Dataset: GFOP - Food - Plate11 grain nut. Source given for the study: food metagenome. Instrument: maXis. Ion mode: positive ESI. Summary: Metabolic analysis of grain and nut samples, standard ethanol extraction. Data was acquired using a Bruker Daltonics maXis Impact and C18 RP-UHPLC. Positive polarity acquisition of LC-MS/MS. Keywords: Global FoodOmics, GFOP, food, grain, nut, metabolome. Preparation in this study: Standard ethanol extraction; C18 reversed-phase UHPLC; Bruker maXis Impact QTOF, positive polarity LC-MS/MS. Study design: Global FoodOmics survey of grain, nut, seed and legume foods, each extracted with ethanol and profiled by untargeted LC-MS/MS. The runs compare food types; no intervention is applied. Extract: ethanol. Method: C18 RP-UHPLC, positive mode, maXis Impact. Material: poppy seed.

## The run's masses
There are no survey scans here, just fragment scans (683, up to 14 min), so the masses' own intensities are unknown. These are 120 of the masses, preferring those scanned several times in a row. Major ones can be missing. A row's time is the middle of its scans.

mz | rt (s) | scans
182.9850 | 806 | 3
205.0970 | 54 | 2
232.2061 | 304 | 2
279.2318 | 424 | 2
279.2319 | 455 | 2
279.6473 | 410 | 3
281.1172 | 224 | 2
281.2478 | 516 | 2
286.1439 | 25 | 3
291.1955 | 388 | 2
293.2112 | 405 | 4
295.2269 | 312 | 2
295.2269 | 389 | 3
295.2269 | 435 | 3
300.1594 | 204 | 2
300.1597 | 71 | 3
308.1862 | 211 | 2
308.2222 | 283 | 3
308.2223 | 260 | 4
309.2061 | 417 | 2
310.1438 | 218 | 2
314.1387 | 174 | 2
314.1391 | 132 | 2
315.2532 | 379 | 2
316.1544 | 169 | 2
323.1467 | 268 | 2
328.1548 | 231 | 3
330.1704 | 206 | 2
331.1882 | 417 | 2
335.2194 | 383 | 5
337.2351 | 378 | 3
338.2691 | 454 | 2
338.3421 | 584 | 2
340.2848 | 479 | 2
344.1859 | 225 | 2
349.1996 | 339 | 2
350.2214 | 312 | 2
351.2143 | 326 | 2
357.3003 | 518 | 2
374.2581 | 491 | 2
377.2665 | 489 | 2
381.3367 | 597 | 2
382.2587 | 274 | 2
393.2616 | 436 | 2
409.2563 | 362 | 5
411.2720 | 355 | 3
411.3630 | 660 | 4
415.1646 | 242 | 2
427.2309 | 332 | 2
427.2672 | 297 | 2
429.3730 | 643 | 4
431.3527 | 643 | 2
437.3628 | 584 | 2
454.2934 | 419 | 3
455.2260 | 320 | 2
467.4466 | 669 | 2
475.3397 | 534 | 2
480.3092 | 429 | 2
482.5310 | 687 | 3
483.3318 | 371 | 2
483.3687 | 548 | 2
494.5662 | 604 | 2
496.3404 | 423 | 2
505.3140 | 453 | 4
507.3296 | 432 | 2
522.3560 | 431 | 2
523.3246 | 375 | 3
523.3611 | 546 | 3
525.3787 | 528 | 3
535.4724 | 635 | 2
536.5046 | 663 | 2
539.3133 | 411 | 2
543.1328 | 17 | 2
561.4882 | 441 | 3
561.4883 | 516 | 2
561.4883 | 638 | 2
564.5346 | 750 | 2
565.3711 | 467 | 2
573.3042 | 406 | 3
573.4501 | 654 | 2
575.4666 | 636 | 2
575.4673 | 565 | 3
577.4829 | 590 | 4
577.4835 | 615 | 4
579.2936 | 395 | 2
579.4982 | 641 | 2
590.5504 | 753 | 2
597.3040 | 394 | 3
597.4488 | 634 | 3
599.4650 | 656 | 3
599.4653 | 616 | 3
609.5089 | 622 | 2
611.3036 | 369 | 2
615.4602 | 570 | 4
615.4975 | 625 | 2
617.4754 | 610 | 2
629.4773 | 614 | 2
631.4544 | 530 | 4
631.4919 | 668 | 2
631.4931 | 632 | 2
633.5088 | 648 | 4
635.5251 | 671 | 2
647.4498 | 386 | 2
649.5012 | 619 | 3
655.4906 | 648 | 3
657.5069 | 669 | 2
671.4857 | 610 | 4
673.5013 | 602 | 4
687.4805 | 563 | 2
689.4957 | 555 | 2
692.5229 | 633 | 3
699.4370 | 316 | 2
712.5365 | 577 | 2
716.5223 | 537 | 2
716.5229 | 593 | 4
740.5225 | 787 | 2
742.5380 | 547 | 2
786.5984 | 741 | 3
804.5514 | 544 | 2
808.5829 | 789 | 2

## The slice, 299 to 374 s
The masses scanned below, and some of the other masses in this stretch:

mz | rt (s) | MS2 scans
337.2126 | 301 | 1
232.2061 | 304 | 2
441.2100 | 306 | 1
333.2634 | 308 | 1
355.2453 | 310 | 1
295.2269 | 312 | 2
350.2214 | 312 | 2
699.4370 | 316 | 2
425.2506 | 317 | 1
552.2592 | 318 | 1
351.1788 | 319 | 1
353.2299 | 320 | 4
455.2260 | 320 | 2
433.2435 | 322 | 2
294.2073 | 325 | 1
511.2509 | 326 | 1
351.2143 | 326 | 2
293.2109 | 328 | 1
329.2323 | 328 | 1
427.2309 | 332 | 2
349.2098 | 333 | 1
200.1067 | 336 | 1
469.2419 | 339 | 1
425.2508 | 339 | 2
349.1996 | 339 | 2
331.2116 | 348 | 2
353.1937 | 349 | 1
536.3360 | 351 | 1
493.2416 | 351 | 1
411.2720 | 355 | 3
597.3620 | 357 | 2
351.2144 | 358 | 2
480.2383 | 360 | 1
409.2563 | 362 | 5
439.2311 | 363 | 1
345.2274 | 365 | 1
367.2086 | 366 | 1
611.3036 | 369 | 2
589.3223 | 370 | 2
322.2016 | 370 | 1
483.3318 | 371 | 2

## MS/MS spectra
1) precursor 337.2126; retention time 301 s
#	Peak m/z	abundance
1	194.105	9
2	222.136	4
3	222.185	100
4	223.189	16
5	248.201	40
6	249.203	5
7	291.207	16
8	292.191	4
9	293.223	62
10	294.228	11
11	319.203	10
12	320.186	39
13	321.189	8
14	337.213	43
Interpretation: C18H29N2O4+; most likely C18H28N2O4 as [M+H]+. No structure assigned. Class: Carboxylic acids and derivatives.
Fragment ions:
337.213 = C18H29N2O4+ precursor
320.186 = C18H26NO4+ loss of NH3
319.203 = C18H27N2O3+ loss of H2O
293.223 = C17H29N2O2+ loss of CO2
291.207 = C17H27N2O2+ loss of CH2O2
248.201 = C16H26NO+ loss of C2H3NO3
222.185 = C14H24NO+ loss of C4H5NO3

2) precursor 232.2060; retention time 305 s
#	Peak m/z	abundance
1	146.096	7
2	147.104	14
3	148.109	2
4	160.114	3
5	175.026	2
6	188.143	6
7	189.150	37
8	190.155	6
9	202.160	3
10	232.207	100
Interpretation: Ion formula probably C16H26N+. The call may need more than this one scan.

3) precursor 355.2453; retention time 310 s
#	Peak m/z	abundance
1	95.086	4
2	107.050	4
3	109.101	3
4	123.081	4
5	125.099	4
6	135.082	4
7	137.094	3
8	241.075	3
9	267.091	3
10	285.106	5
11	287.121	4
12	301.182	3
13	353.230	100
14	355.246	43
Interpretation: Composition C18H36NaO5+; not identified further. Another ion of the same compound would help confirm this.

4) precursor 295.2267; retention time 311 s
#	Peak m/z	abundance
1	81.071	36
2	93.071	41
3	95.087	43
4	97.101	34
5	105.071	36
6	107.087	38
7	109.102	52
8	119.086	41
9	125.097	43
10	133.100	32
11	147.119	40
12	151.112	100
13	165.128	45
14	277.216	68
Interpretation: C18H31O3+; most likely C18H30O3 as [M+H]+. No structure assigned.
Fragment ions:
277.216 = C18H29O2+ loss of H2O
165.128 = C11H17O+ loss of C7H14O2
151.112 = C10H15O+ loss of C8H16O2
125.097 = C8H13O+ loss of C10H18O2
119.086 = C9H11+ loss of C9H20O3
109.102 = C8H13+ loss of C10H18O3
107.087 = C8H11+ loss of C10H20O3
105.071 = C8H9+ loss of C10H22O3
97.101 = C7H13+ loss of C11H18O3
93.071 = C7H9+
81.071 = C6H9+
Candidates for C18H30O3 [M+H]+, with the chance of each:
OPC-8, CCC=CCC1C(=O)CCC1CCCCCCCC(=O)O, p=9%
other, p=91%

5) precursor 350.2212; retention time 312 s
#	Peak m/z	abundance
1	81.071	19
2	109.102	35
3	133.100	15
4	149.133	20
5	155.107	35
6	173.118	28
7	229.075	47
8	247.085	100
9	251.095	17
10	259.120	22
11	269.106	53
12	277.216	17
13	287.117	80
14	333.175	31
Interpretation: Fragments with one fitting formula: 173.118 C9H17O3+, 155.107 C9H15O2+, 149.133 C11H17+. No formula scored well. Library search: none.

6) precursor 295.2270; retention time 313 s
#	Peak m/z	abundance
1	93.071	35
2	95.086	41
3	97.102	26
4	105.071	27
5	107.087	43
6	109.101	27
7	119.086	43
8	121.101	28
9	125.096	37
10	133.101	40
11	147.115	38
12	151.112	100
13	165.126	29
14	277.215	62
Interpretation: C18H31O3+; most likely C18H30O3 as [M+H]+. No structure assigned.
Fragment ions:
151.112 = C10H15O+ loss of C8H16O2
133.101 = C10H13+ loss of C8H18O3
125.096 = C8H13O+ loss of C10H18O2
121.101 = C9H13+ loss of C9H18O3
119.086 = C9H11+ loss of C9H20O3
109.101 = C8H13+ loss of C10H18O3
107.087 = C8H11+ loss of C10H20O3
105.071 = C8H9+ loss of C10H22O3
97.102 = C7H13+ loss of C11H18O3
95.086 = C7H11+
93.071 = C7H9+
Candidates for C18H30O3 [M+H]+, with the chance of each:
OPC-8, CCC=CCC1C(=O)CCC1CCCCCCCC(=O)O, p=9%
other, p=91%

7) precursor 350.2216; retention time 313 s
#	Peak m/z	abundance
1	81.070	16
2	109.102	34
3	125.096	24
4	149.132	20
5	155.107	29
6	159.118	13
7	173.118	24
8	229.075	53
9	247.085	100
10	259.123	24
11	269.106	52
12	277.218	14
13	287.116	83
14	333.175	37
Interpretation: Fragments with one fitting formula: 173.118 C9H17O3+, 155.107 C9H15O2+, 149.132 C11H17+, 125.096 C8H13O+, 109.102 C8H13+, 81.070 C6H9+. No formula scored well. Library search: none.

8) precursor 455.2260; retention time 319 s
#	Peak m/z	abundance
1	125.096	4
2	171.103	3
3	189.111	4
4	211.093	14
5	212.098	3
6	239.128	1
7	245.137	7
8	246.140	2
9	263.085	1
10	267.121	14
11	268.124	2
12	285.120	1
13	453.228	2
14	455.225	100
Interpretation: Ion formula probably C21H36NaO9+.

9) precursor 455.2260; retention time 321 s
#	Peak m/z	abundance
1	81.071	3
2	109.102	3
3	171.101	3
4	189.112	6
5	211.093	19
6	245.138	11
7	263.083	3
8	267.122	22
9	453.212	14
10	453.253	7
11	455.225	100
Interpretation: Ion formula probably C21H36NaO9+.

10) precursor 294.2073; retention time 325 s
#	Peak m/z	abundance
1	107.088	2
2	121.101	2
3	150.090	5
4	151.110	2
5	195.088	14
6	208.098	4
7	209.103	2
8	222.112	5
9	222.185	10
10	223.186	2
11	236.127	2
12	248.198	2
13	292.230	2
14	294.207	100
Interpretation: Fragments with one fitting formula: 121.101 C9H13+. No formula scored well. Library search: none.

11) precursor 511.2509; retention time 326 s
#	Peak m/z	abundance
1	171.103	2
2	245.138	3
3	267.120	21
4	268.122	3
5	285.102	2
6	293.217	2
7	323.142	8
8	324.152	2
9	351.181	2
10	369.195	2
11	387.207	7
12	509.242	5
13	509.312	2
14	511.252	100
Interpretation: Ion formula probably C22H35N6O8+. The call may need more than this one scan.

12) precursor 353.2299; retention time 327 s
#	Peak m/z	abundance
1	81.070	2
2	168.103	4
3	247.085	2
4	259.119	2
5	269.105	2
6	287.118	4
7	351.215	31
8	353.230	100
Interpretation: C18H34NaO5+; most likely C18H34O5 as [M+Na]+. No structure assigned.

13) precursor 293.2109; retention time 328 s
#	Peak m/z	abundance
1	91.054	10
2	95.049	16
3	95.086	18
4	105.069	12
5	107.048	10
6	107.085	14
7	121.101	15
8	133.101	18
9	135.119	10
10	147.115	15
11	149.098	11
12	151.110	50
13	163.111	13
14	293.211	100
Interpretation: Composition C18H29O3+; not identified further.

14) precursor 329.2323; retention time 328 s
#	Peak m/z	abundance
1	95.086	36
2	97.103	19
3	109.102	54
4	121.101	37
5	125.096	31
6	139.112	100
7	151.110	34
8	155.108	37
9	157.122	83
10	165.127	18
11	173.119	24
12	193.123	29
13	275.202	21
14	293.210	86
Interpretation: C18H33O5+; most likely C18H32O5 as [M+H]+. No structure assigned.
Fragment ions:
157.122 = C9H17O2+ loss of C9H16O3
155.108 = C9H15O2+ loss of C9H18O3
139.112 = C9H15O+ loss of C9H18O4
125.096 = C8H13O+
121.101 = C9H13+
109.102 = C8H13+
95.086 = C7H11+

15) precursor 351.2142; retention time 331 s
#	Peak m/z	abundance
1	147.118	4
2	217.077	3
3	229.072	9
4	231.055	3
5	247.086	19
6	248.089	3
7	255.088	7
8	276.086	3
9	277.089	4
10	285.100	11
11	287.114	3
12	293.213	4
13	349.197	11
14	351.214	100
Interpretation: Comes out with scan 14, and the two masses fit one molecule, C18H32O5, as [M+H]+ there and [M+Na]+ here. The ion is then C18H32NaO5+.

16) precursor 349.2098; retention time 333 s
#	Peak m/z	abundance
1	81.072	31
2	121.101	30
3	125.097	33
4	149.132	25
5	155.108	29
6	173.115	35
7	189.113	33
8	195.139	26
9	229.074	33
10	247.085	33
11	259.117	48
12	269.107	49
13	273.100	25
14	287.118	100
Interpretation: Fragments with one fitting formula: 155.108 C9H15O2+, 149.132 C11H17+. No formula scored well. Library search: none.

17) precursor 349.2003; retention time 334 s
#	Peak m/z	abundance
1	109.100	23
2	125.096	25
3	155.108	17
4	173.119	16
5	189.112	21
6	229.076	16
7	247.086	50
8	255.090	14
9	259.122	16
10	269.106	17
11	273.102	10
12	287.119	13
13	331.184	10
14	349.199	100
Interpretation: Ion formula probably C18H30NaO5+. The call may need more than this one scan.

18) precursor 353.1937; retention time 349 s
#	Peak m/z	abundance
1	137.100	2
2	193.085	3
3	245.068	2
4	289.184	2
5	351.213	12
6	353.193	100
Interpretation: Composition C17H30NaO6+; not identified further. Another ion of the same compound would help confirm this.

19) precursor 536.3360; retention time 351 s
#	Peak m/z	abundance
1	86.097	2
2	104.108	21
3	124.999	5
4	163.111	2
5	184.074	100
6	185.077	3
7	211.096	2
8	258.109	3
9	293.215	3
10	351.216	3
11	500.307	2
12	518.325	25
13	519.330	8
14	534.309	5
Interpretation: C26H51NO8P+; most likely C26H50NO8P as [M+H]+. No structure assigned. Class: Glycerophospholipids.
Fragment ions:
518.325 = C26H49NO7P+ loss of H2O
184.074 = C5H15NO4P+
124.999 = C2H6O4P+
104.108 = C5H14NO+

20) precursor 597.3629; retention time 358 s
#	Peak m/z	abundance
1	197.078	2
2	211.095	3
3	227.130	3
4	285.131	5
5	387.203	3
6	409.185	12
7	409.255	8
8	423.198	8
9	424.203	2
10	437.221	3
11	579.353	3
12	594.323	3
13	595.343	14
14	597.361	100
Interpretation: Losses from the precursor: H2O to 579.353. No formula scored well. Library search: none.

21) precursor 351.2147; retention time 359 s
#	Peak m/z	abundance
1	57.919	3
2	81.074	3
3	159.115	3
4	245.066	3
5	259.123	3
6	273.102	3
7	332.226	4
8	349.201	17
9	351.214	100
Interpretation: Ion formula probably C18H32NaO5+. This scan alone may not settle the call.

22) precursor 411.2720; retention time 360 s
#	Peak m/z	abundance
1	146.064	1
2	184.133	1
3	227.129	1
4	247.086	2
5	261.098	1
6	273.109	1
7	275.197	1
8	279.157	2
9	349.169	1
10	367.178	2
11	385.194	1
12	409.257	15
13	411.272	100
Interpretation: No formula scored well. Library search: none.

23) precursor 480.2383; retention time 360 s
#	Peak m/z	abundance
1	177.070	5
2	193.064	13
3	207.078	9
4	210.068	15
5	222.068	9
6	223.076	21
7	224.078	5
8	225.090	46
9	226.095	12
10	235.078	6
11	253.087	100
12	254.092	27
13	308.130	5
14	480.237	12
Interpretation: Ion formula probably C28H34NO6+.
Fragment ions:
480.237 = C28H34NO6+ precursor
308.130 = C19H18NO3+ loss of C9H16O3
253.087 = C16H13O3+
223.076 = C15H11O2+
210.068 = C14H10O2+•
177.070 = C14H9+

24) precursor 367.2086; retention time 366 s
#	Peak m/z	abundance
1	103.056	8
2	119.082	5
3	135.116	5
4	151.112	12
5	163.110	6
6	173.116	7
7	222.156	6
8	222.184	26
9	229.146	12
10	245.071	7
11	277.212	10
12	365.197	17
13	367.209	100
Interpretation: Composition C18H32NaO6+; not identified further. Another ion of the same compound would help confirm this.

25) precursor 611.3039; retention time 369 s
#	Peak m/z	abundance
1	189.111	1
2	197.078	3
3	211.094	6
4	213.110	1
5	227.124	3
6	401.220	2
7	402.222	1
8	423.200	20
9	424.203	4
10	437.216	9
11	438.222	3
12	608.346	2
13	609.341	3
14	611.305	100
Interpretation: Ion formula probably C29H48NaO12+.
Fragment ions:
611.305 = C29H48NaO12+ precursor
437.216 = C21H34NaO8+ loss of C8H14O4
423.200 = C20H32NaO8+ loss of C9H16O4
213.110 = C9H18NaO4+
211.094 = C9H16NaO4+
197.078 = C8H14NaO4+

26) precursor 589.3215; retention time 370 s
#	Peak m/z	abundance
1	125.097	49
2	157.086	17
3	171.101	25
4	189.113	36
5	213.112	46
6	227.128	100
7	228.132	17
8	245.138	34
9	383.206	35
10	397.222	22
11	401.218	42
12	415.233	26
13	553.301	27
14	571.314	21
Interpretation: Ion formula probably C29H49O12+.
Fragment ions:
571.314 = C29H47O11+ loss of H2O
553.301 = C29H45O10+ loss of 2 H2O
415.233 = C21H35O8+ loss of C8H14O4
401.218 = C20H33O8+ loss of C9H16O4
397.222 = C21H33O7+ loss of C8H16O5
227.128 = C12H19O4+
213.112 = C11H17O4+
189.113 = C9H17O4+
171.101 = C9H15O3+
157.086 = C8H13O3+
125.097 = C8H13O+

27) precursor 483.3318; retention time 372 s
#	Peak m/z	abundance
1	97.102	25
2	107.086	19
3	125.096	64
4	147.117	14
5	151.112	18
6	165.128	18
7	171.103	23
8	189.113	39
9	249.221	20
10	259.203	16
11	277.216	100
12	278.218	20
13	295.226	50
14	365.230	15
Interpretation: Ion formula probably C27H47O7+. The call may need more than this one scan.
Fragment ions:
277.216 = C18H29O2+
249.221 = C17H29O+
189.113 = C9H17O4+
171.103 = C9H15O3+
165.128 = C11H17O+
151.112 = C10H15O+
147.117 = C11H15+
125.096 = C8H13O+
107.086 = C8H11+
97.102 = C7H13+

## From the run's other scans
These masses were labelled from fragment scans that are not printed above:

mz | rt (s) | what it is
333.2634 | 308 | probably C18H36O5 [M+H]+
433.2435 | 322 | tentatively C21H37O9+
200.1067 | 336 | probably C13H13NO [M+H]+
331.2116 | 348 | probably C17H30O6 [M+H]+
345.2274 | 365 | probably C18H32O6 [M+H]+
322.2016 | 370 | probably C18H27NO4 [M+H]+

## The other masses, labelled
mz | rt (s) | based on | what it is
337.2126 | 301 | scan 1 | probably C18H28N2O4 [M+H]+
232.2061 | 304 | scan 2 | tentatively C16H26N+
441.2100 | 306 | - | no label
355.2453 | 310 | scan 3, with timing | probably [M+Na]+ of the molecule that gives 333.2634 (C18H36O5)
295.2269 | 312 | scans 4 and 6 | probably C18H30O3 [M+H]+
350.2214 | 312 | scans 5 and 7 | no label
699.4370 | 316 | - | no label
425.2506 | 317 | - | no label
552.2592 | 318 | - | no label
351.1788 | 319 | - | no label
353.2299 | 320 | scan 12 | probably C18H34O5 [M+Na]+
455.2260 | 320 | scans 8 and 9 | tentatively C21H36NaO9+
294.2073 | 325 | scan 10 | no label
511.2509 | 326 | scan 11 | tentatively C22H35N6O8+
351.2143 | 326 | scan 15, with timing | probably [M+Na]+ of the molecule that gives 329.2323 (C18H32O5)
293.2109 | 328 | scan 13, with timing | probably [M+H-2H2O]+ of the molecule that gives 329.2323 (C18H32O5)
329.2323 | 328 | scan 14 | probably C18H32O5 [M+H]+
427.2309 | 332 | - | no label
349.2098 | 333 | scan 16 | no label
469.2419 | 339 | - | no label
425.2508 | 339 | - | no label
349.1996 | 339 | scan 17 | tentatively C18H30NaO5+
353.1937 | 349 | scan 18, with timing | probably [M+Na]+ of the molecule that gives 331.2116 (C17H30O6)
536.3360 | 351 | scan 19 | probably C26H50NO8P [M+H]+
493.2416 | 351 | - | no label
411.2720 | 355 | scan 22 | no label
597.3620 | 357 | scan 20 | no label
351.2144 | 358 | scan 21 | tentatively C18H32NaO5+
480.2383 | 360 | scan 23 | tentatively C28H34NO6+
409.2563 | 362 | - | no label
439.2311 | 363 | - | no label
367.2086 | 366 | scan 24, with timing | probably [M+Na]+ of the molecule that gives 345.2274 (C18H32O6)
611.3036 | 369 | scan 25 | tentatively C29H48NaO12+
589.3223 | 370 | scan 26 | tentatively C29H49O12+
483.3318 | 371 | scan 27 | tentatively C27H47O7+

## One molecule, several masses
- At 308 s, 2 masses probably come from one molecule, C18H36O5: 333.2634 [M+H]+ and 355.2453 [M+Na]+.
- At 328 s, 3 masses probably come from one molecule, C18H32O5: 329.2323 [M+H]+, 351.2143 [M+Na]+ and 293.2109 [M+H-2H2O]+.
- At 348 s, 2 masses probably come from one molecule, C17H30O6: 331.2116 [M+H]+ and 353.1937 [M+Na]+.
- At 365 s, 2 masses probably come from one molecule, C18H32O6: 345.2274 [M+H]+ and 367.2086 [M+Na]+.